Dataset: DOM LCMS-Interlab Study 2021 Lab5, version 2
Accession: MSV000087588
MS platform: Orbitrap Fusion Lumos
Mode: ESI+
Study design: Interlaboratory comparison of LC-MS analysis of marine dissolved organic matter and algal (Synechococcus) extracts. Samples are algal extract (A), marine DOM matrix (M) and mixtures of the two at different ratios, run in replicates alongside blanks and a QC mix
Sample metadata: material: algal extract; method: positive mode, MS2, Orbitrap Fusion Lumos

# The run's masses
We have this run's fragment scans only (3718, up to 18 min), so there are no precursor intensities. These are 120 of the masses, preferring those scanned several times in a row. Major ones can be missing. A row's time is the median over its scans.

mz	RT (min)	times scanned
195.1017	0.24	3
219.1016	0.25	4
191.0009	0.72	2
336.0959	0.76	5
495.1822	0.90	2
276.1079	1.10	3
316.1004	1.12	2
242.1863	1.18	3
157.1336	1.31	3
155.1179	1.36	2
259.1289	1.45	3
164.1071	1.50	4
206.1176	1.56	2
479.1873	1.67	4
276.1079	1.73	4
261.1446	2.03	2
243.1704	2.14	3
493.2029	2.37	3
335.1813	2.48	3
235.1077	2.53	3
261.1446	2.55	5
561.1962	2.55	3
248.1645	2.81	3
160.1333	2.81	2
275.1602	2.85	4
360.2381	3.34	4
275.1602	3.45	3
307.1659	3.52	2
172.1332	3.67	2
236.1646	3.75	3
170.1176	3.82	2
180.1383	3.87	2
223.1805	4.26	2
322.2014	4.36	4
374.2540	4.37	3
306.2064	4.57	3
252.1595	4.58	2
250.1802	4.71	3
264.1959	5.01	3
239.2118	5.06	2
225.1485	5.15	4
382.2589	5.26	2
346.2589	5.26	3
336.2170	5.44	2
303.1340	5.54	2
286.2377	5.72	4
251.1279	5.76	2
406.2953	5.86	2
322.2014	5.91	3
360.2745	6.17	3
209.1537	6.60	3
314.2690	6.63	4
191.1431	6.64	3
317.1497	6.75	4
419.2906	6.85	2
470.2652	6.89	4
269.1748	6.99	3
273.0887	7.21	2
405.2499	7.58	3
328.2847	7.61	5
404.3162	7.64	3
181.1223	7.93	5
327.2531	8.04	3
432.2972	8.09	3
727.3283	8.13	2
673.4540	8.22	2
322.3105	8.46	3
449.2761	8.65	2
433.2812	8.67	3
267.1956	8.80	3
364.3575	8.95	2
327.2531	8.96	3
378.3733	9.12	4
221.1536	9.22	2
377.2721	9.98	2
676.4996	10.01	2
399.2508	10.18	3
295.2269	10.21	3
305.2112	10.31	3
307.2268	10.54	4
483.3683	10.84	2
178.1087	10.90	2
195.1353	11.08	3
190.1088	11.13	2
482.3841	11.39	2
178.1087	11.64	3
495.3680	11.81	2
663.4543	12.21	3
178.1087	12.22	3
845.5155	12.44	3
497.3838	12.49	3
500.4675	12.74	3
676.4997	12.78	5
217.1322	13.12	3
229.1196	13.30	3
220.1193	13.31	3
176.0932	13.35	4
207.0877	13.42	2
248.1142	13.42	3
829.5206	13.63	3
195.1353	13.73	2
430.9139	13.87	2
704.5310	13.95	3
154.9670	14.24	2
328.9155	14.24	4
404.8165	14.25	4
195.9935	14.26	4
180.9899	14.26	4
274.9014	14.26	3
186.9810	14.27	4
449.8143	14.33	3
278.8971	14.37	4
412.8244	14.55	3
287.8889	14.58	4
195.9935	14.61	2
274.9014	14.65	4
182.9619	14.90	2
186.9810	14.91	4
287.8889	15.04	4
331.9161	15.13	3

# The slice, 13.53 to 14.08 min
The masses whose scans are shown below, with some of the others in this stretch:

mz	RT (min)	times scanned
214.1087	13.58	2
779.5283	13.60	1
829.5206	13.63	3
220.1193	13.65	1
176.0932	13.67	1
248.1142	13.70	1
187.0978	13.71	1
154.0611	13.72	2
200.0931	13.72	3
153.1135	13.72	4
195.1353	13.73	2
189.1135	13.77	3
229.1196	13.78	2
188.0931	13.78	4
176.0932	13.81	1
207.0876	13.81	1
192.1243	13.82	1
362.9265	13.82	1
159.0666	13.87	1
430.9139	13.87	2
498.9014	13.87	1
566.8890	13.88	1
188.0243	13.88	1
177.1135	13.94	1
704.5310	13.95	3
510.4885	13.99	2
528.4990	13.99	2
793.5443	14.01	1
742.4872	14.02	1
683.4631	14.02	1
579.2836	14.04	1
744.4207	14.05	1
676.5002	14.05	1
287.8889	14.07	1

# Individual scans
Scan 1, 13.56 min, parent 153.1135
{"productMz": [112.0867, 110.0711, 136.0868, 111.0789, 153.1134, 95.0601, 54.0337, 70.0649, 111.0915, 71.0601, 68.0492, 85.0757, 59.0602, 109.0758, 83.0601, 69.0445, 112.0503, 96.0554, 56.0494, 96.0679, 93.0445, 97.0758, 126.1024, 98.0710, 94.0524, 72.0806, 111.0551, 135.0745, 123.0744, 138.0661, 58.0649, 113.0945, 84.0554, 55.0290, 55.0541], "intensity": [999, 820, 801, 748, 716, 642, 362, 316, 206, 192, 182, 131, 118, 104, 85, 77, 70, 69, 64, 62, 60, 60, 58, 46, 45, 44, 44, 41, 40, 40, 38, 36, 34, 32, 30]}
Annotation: Composition C7H13N4+; not identified further. (p = 0.98).
Peaks: m/z 54.0337 C3H4N+ loss of C4H9N3; m/z 56.0494 C3H6N+ loss of C4H7N3; m/z 59.0602 C2H7N2+ loss of C5H6N2; m/z 68.0492 C4H6N+ loss of C3H7N3; m/z 69.0445 C3H5N2+ loss of C4H8N2; m/z 70.0649 C4H8N+ loss of C3H5N3; m/z 71.0601 C3H7N2+ loss of C4H6N2; m/z 72.0806 C4H10N+ loss of C3H3N3; m/z 83.0601 C4H7N2+ loss of C3H6N2; m/z 85.0757 C4H9N2+ loss of C3H4N2; m/z 93.0445 C5H5N2+ loss of C2H8N2; m/z 95.0601 C5H7N2+ loss of C2H6N2; m/z 96.0554 C4H6N3+ loss of C3H7N; m/z 97.0758 C5H9N2+ loss of C2H4N2; m/z 98.0710 C4H8N3+ loss of C3H5N; m/z 109.0758 C6H9N2+ loss of CH4N2; m/z 110.0711 C5H8N3+ loss of C2H5N; m/z 111.0915 C6H11N2+ loss of CH2N2; m/z 112.0867 C5H10N3+ loss of C2H3N; m/z 126.1024 C6H12N3+ loss of HCN; m/z 136.0868 C7H10N3+ loss of NH3; m/z 153.1134 precursor

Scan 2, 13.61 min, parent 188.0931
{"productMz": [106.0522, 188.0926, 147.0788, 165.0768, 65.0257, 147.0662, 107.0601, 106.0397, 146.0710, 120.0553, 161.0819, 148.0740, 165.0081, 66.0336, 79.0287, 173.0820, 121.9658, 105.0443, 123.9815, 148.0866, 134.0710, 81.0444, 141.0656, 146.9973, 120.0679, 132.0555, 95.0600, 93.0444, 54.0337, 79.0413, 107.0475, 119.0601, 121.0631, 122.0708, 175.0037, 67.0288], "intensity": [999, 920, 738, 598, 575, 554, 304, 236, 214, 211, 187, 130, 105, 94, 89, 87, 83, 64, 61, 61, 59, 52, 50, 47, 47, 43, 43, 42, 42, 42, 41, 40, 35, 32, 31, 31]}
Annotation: Composition C9H10N5+; not identified further. (p = 0.98).
Peaks: m/z 54.0337 C3H4N+; m/z 65.0257 C4H3N+•; m/z 66.0336 C4H4N+; m/z 79.0287 C4H3N2+; m/z 81.0444 C4H5N2+; m/z 93.0444 C5H5N2+ loss of C4H5N3; m/z 95.0600 C5H7N2+ loss of C4H3N3; m/z 105.0443 C6H5N2+ loss of C3H5N3; m/z 106.0397 C5H4N3+ loss of C4H6N2; m/z 106.0522 C6H6N2+•; m/z 107.0601 C6H7N2+ loss of C3H3N3; m/z 120.0553 C6H6N3+ loss of C3H4N2; m/z 132.0555 C7H6N3+ loss of C2H4N2; m/z 134.0710 C7H8N3+ loss of C2H2N2; m/z 146.0710 C8H8N3+ loss of CH2N2; m/z 147.0662 C7H7N4+ loss of C2H3N; m/z 147.0788 C8H9N3+•; m/z 148.0740 C7H8N4+•; m/z 148.0866 C8H10N3+ loss of CN2; m/z 161.0819 C8H9N4+ loss of HCN; m/z 188.0926 precursor

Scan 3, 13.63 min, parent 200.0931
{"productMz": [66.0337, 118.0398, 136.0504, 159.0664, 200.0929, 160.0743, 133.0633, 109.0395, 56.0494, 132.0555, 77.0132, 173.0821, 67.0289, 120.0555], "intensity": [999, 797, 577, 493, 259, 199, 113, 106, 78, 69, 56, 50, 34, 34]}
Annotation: Composition C10H10N5+; not identified further. (p = 1.00).
Peaks: m/z 56.0494 C3H6N+; m/z 66.0337 C4H4N+; m/z 77.0132 C4HN2+; m/z 118.0398 C6H4N3+ loss of C4H6N2; m/z 132.0555 C7H6N3+ loss of C3H4N2; m/z 133.0633 C7H7N3+•; m/z 159.0664 C8H7N4+ loss of C2H3N; m/z 160.0743 C8H8N4+•; m/z 173.0821 C9H9N4+ loss of HCN; m/z 200.0929 precursor

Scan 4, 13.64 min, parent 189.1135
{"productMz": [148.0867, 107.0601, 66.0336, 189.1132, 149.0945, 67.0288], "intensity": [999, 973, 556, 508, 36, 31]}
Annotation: Composition C10H13N4+; not identified further. (p = 1.00).
Peaks: m/z 66.0336 C4H4N+; m/z 107.0601 C6H7N2+ loss of C4H6N2; m/z 148.0867 C8H10N3+ loss of C2H3N; m/z 189.1132 precursor

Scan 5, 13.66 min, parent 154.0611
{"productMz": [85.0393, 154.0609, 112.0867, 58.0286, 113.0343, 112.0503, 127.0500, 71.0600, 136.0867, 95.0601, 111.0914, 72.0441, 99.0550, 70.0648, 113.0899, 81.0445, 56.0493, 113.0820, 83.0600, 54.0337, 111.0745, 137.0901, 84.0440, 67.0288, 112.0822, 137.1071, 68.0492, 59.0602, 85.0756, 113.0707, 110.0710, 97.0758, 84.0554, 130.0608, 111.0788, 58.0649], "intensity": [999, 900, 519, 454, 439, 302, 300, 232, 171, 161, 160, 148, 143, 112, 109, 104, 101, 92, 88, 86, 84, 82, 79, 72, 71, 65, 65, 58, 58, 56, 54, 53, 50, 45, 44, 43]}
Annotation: Composition C6H8N3O2+; not identified further. (p = 0.98).
Peaks: m/z 54.0337 C3H4N+; m/z 56.0493 C3H6N+ loss of C3H2N2O2; m/z 58.0286 C2H4NO+ loss of C4H4N2O; m/z 58.0649 C3H8N+ loss of C3N2O2; m/z 67.0288 C3H3N2+ loss of C3H5NO2; m/z 68.0492 C4H6N+ loss of C2H2N2O2; m/z 70.0648 C4H8N+ loss of C2N2O2; m/z 71.0600 C3H7N2+ loss of C3HNO2; m/z 72.0441 C3H6NO+ loss of C3H2N2O; m/z 81.0445 C4H5N2+ loss of C2H3NO2; m/z 83.0600 C4H7N2+ loss of C2HNO2; m/z 84.0440 C4H6NO+ loss of C2H2N2O; m/z 84.0554 C3H6N3+ loss of C3H2O2; m/z 85.0393 C3H5N2O+ loss of C3H3NO; m/z 95.0601 C5H7N2+ loss of CHNO2; m/z 99.0550 C4H7N2O+ loss of C2HNO; m/z 110.0710 C5H8N3+ loss of CO2; m/z 112.0503 C4H6N3O+ loss of C2H2O; m/z 113.0343 C4H5N2O2+ loss of C2H3N; m/z 127.0500 C5H7N2O2+ loss of HCN; m/z 154.0609 precursor

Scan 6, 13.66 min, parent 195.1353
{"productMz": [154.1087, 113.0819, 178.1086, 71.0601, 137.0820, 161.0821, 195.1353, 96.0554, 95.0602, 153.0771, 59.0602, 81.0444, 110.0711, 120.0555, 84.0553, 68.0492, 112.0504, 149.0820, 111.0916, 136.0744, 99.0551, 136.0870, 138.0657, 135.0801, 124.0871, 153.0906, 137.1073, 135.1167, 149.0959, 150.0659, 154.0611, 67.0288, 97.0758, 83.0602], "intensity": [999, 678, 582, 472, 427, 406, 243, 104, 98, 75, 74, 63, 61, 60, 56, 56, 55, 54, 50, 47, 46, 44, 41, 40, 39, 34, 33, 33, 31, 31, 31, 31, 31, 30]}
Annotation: Composition C8H15N6+; not identified further. (p = 0.99).
Peaks: m/z 59.0602 C2H7N2+; m/z 68.0492 C4H6N+; m/z 71.0601 C3H7N2+; m/z 81.0444 C4H5N2+; m/z 84.0553 C3H6N3+; m/z 95.0602 C5H7N2+; m/z 96.0554 C4H6N3+ loss of C4H9N3; m/z 110.0711 C5H8N3+ loss of C3H7N3; m/z 111.0916 C6H11N2+ loss of C2H4N4; m/z 113.0819 C4H9N4+ loss of C4H6N2; m/z 120.0555 C6H6N3+ loss of C2H9N3; m/z 136.0870 C7H10N3+ loss of CH5N3; m/z 137.0820 C6H9N4+ loss of C2H6N2; m/z 149.0820 C7H9N4+ loss of CH6N2; m/z 154.1087 C6H12N5+ loss of C2H3N; m/z 178.1086 C8H12N5+ loss of NH3; m/z 195.1353 precursor

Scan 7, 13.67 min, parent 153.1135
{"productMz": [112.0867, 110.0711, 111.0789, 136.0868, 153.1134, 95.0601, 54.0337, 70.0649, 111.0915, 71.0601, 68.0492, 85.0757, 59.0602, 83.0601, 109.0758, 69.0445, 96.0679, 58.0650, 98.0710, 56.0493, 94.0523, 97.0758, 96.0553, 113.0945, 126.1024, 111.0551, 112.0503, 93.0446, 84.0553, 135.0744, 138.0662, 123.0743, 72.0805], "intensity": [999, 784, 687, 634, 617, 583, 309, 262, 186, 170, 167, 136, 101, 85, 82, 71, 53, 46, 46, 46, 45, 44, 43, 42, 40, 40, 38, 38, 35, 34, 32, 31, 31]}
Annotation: Composition C7H13N4+; not identified further. (p = 0.98).
Peaks: m/z 54.0337 C3H4N+ loss of C4H9N3; m/z 56.0493 C3H6N+ loss of C4H7N3; m/z 58.0650 C3H8N+ loss of C4H5N3; m/z 59.0602 C2H7N2+ loss of C5H6N2; m/z 68.0492 C4H6N+ loss of C3H7N3; m/z 69.0445 C3H5N2+ loss of C4H8N2; m/z 70.0649 C4H8N+ loss of C3H5N3; m/z 71.0601 C3H7N2+ loss of C4H6N2; m/z 83.0601 C4H7N2+ loss of C3H6N2; m/z 85.0757 C4H9N2+ loss of C3H4N2; m/z 95.0601 C5H7N2+ loss of C2H6N2; m/z 96.0553 C4H6N3+ loss of C3H7N; m/z 97.0758 C5H9N2+ loss of C2H4N2; m/z 98.0710 C4H8N3+ loss of C3H5N; m/z 109.0758 C6H9N2+ loss of CH4N2; m/z 110.0711 C5H8N3+ loss of C2H5N; m/z 111.0915 C6H11N2+ loss of CH2N2; m/z 112.0867 C5H10N3+ loss of C2H3N; m/z 126.1024 C6H12N3+ loss of HCN; m/z 136.0868 C7H10N3+ loss of NH3; m/z 153.1134 precursor

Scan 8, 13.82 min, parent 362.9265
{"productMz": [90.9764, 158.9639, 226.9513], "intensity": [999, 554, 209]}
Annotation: Likely salt cluster ion. (p = 0.80)

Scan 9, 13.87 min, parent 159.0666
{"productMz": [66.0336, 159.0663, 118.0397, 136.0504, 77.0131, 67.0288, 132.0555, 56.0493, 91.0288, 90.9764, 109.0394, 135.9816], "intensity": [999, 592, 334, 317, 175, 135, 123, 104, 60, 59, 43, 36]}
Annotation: Best ion formula, uncertain: C8H7N4+. (p = 0.66).
Peaks: m/z 66.0336 C4H4N+ loss of C4H3N3; m/z 67.0288 C3H3N2+ loss of C5H4N2; m/z 77.0131 C4HN2+ loss of C4H6N2; m/z 91.0288 C5H3N2+ loss of C3H4N2; m/z 118.0397 C6H4N3+ loss of C2H3N; m/z 132.0555 C7H6N3+ loss of HCN; m/z 159.0663 precursor

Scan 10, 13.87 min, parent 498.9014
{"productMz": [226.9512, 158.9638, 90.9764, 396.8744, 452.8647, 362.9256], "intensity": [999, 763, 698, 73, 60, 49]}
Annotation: Likely salt cluster ion. (p = 0.96)

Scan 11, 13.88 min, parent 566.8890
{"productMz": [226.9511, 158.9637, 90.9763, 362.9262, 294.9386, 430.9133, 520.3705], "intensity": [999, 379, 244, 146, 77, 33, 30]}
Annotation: Likely salt cluster ion. (p = 0.80)

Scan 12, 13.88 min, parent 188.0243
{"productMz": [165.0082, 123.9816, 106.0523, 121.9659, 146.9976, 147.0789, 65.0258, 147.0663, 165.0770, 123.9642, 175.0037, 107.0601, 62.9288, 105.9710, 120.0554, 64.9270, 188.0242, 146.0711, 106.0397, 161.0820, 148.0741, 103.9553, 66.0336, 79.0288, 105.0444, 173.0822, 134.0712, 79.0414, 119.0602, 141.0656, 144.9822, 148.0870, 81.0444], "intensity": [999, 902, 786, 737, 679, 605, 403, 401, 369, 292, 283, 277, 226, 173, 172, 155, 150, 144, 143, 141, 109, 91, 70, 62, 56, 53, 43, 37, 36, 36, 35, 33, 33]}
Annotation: Likely inorganic or metal-containing ion. A better scan would help confirm this. (p = 0.78)

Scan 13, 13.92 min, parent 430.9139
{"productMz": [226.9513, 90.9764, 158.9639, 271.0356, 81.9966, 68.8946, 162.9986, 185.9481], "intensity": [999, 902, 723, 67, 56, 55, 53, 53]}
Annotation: Likely salt cluster ion. (p = 0.80)

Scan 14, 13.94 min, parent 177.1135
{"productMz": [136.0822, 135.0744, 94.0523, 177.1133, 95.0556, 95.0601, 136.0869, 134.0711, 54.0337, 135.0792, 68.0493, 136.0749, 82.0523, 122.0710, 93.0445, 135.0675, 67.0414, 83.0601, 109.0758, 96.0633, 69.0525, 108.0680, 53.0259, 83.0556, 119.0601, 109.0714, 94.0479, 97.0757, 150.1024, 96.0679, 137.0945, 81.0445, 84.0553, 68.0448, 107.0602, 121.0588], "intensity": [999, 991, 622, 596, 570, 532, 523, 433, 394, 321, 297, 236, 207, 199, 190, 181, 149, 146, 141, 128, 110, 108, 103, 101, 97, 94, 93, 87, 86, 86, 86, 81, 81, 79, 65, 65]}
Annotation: Best ion formula, uncertain: C9H13N4+. (p = 0.82).
Peaks: m/z 54.0337 C3H4N+; m/z 68.0493 C4H6N+; m/z 81.0445 C4H5N2+ loss of C5H8N2; m/z 83.0601 C4H7N2+ loss of C5H6N2; m/z 84.0553 C3H6N3+ loss of C6H7N; m/z 93.0445 C5H5N2+ loss of C4H8N2; m/z 94.0523 C5H6N2+•; m/z 95.0601 C5H7N2+ loss of C4H6N2; m/z 97.0757 C5H9N2+ loss of C4H4N2; m/z 107.0602 C6H7N2+ loss of C3H6N2; m/z 108.0680 C6H8N2+•; m/z 109.0758 C6H9N2+ loss of C3H4N2; m/z 119.0601 C7H7N2+ loss of C2H6N2; m/z 122.0710 C6H8N3+ loss of C3H5N; m/z 134.0711 C7H8N3+ loss of C2H5N; m/z 135.0792 C7H9N3+•; m/z 136.0869 C7H10N3+ loss of C2H3N; m/z 150.1024 C8H12N3+ loss of HCN; m/z 177.1133 precursor

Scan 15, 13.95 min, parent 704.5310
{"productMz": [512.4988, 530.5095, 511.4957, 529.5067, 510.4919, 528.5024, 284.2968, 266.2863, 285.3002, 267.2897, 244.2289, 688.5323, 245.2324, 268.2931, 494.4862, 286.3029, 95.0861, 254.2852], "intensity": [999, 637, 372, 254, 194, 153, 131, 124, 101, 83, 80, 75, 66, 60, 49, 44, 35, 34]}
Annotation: Best ion formula, uncertain: C38H74NO10+. A better scan would help confirm this.

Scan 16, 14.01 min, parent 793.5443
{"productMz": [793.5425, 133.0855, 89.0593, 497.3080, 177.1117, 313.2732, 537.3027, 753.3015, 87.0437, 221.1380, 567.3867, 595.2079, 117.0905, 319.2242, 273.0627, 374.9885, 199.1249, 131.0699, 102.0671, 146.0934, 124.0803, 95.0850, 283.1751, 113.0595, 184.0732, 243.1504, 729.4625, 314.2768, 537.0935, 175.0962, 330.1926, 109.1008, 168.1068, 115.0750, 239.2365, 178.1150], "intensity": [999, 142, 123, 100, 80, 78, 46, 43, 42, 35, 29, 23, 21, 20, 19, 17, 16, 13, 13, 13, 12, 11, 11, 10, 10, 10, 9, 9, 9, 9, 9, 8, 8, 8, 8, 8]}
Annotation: Small ions: 133.0855 C6H13O3+, 131.0699 C6H11O3+, 117.0905 C6H13O2+, 115.0750 C6H11O2+, 113.0595 C6H9O2+, 109.1008 C8H13+, 95.0850 C7H11+, 89.0593 C4H9O2+, 87.0437 C4H7O2+. Commonly read as 133.0855 (polyethylene glycol unit), 89.0593 (polyethylene glycol unit), though other structures fit. No formula scored well. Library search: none.

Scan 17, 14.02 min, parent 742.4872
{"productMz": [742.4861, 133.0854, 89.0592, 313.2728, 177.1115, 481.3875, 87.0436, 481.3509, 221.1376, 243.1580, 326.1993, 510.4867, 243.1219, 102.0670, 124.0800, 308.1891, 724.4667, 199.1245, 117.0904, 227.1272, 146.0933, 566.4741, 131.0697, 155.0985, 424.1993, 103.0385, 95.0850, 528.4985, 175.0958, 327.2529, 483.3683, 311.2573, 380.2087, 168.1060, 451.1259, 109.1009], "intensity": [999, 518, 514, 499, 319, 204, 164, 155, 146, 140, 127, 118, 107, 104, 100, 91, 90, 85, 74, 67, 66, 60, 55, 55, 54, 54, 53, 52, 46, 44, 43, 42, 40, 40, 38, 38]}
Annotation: Likely formula C38H73NO10 ([M+K]+, ion C38H73KNO10+). This ion alone may not settle the call. (p = 0.71).
Peaks: m/z 87.0436 C4H7O2+; m/z 95.0850 C7H11+; m/z 103.0385 C4H7O3+; m/z 109.1009 C8H13+; m/z 117.0904 C6H13O2+; m/z 131.0697 C6H11O3+; m/z 175.0958 C8H15O4+; m/z 227.1272 C12H19O4+; m/z 243.1219 C12H19O5+; m/z 243.1580 C13H23O4+; m/z 308.1891 C20H29K+•; m/z 311.2573 C19H35O3+; m/z 313.2728 C19H37O3+; m/z 326.1993 C20H31KO+•; m/z 327.2529 C19H35O4+; m/z 481.3509 C28H49O6+; m/z 481.3875 C29H53O5+; m/z 510.4867 C32H64NO3+; m/z 528.4985 C32H66NO4+; m/z 742.4861 precursor

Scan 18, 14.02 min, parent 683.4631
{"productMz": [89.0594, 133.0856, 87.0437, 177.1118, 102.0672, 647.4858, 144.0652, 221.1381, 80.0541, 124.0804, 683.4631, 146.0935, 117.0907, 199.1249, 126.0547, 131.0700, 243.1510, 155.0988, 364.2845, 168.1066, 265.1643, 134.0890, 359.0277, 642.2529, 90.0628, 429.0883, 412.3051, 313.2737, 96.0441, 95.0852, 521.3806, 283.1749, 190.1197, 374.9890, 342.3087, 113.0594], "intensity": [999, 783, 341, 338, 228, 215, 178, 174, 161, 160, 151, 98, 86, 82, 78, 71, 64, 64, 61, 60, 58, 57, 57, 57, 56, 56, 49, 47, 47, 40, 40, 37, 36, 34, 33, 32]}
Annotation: Losses from the precursor: HCl to 647.4858. Small ions: 144.0652 C6H10NO3+, 133.0856 C6H13O3+, 131.0700 C6H11O3+, 126.0547 C6H8NO2+, 117.0907 C6H13O2+, 89.0594 C4H9O2+, 87.0437 C4H7O2+. Commonly read as 133.0856 (polyethylene glycol unit), 89.0594 (polyethylene glycol unit), though other structures fit. No formula scored well. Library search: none.

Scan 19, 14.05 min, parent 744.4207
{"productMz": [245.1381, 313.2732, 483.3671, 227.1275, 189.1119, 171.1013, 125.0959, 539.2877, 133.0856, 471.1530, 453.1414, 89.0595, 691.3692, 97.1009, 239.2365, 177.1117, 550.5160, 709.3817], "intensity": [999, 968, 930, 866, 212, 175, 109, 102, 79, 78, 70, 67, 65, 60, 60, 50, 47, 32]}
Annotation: Tentatively the lipid SQDG 25:1;O2 (C34H62O14S, [M+NH4]+). (p = 0.87).
Peaks: m/z 89.0595 C4H9O2+; m/z 97.1009 C7H13+; m/z 125.0959 C8H13O+; m/z 133.0856 C6H13O3+; m/z 171.1013 C9H15O3+; m/z 177.1117 C8H17O4+; m/z 189.1119 C9H17O4+; m/z 227.1275 C12H19O4+; m/z 239.2365 C16H31O+; m/z 245.1381 C12H21O5+; m/z 313.2732 C19H37O3+; m/z 471.1530 C18H31O12S+; m/z 483.3671 C28H51O6+; m/z 539.2877 C25H47O10S+; m/z 691.3692 C34H59O12S+ loss of 2 H2O + NH3

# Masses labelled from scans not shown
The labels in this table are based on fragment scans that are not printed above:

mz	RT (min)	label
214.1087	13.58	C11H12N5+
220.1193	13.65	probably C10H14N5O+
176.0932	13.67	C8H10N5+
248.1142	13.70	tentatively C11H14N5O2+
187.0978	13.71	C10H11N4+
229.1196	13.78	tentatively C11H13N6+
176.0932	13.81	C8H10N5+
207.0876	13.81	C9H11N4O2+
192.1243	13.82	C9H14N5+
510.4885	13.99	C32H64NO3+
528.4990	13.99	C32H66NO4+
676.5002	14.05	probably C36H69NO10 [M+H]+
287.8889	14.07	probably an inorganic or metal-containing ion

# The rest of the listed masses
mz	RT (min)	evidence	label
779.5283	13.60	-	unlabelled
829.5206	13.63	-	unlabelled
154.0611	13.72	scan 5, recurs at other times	C6H8N3O2+ (perhaps background, or a peak's tail)
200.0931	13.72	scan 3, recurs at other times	C10H10N5+ (perhaps background, or a peak's tail)
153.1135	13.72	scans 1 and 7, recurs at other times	C7H13N4+ (perhaps background, or a peak's tail)
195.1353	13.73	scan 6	C8H15N6+
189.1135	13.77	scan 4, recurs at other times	C10H13N4+ (perhaps background, or a peak's tail)
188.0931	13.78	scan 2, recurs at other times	C9H10N5+ (perhaps background, or a peak's tail)
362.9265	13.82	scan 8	probably a salt cluster ion
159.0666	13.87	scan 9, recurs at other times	tentatively C8H7N4+ (perhaps background, or a peak's tail)
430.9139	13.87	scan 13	probably a salt cluster ion
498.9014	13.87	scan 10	probably a salt cluster ion
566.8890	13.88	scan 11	probably a salt cluster ion
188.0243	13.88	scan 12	probably an inorganic or metal-containing ion
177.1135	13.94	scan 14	tentatively C9H13N4+
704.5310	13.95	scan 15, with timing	probably [M+H]+ of the molecule that gives 742.4872 (C38H73NO10)
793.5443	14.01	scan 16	unlabelled
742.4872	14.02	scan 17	probably C38H73NO10 [M+K]+
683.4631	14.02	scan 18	unlabelled
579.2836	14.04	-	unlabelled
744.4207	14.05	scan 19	tentatively SQDG 25:1;O2, C34H62O14S [M+NH4]+

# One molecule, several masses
- At 14.02 min, 2 masses probably come from one molecule, C38H73NO10: 742.4872 [M+K]+ and 704.5310 [M+H]+.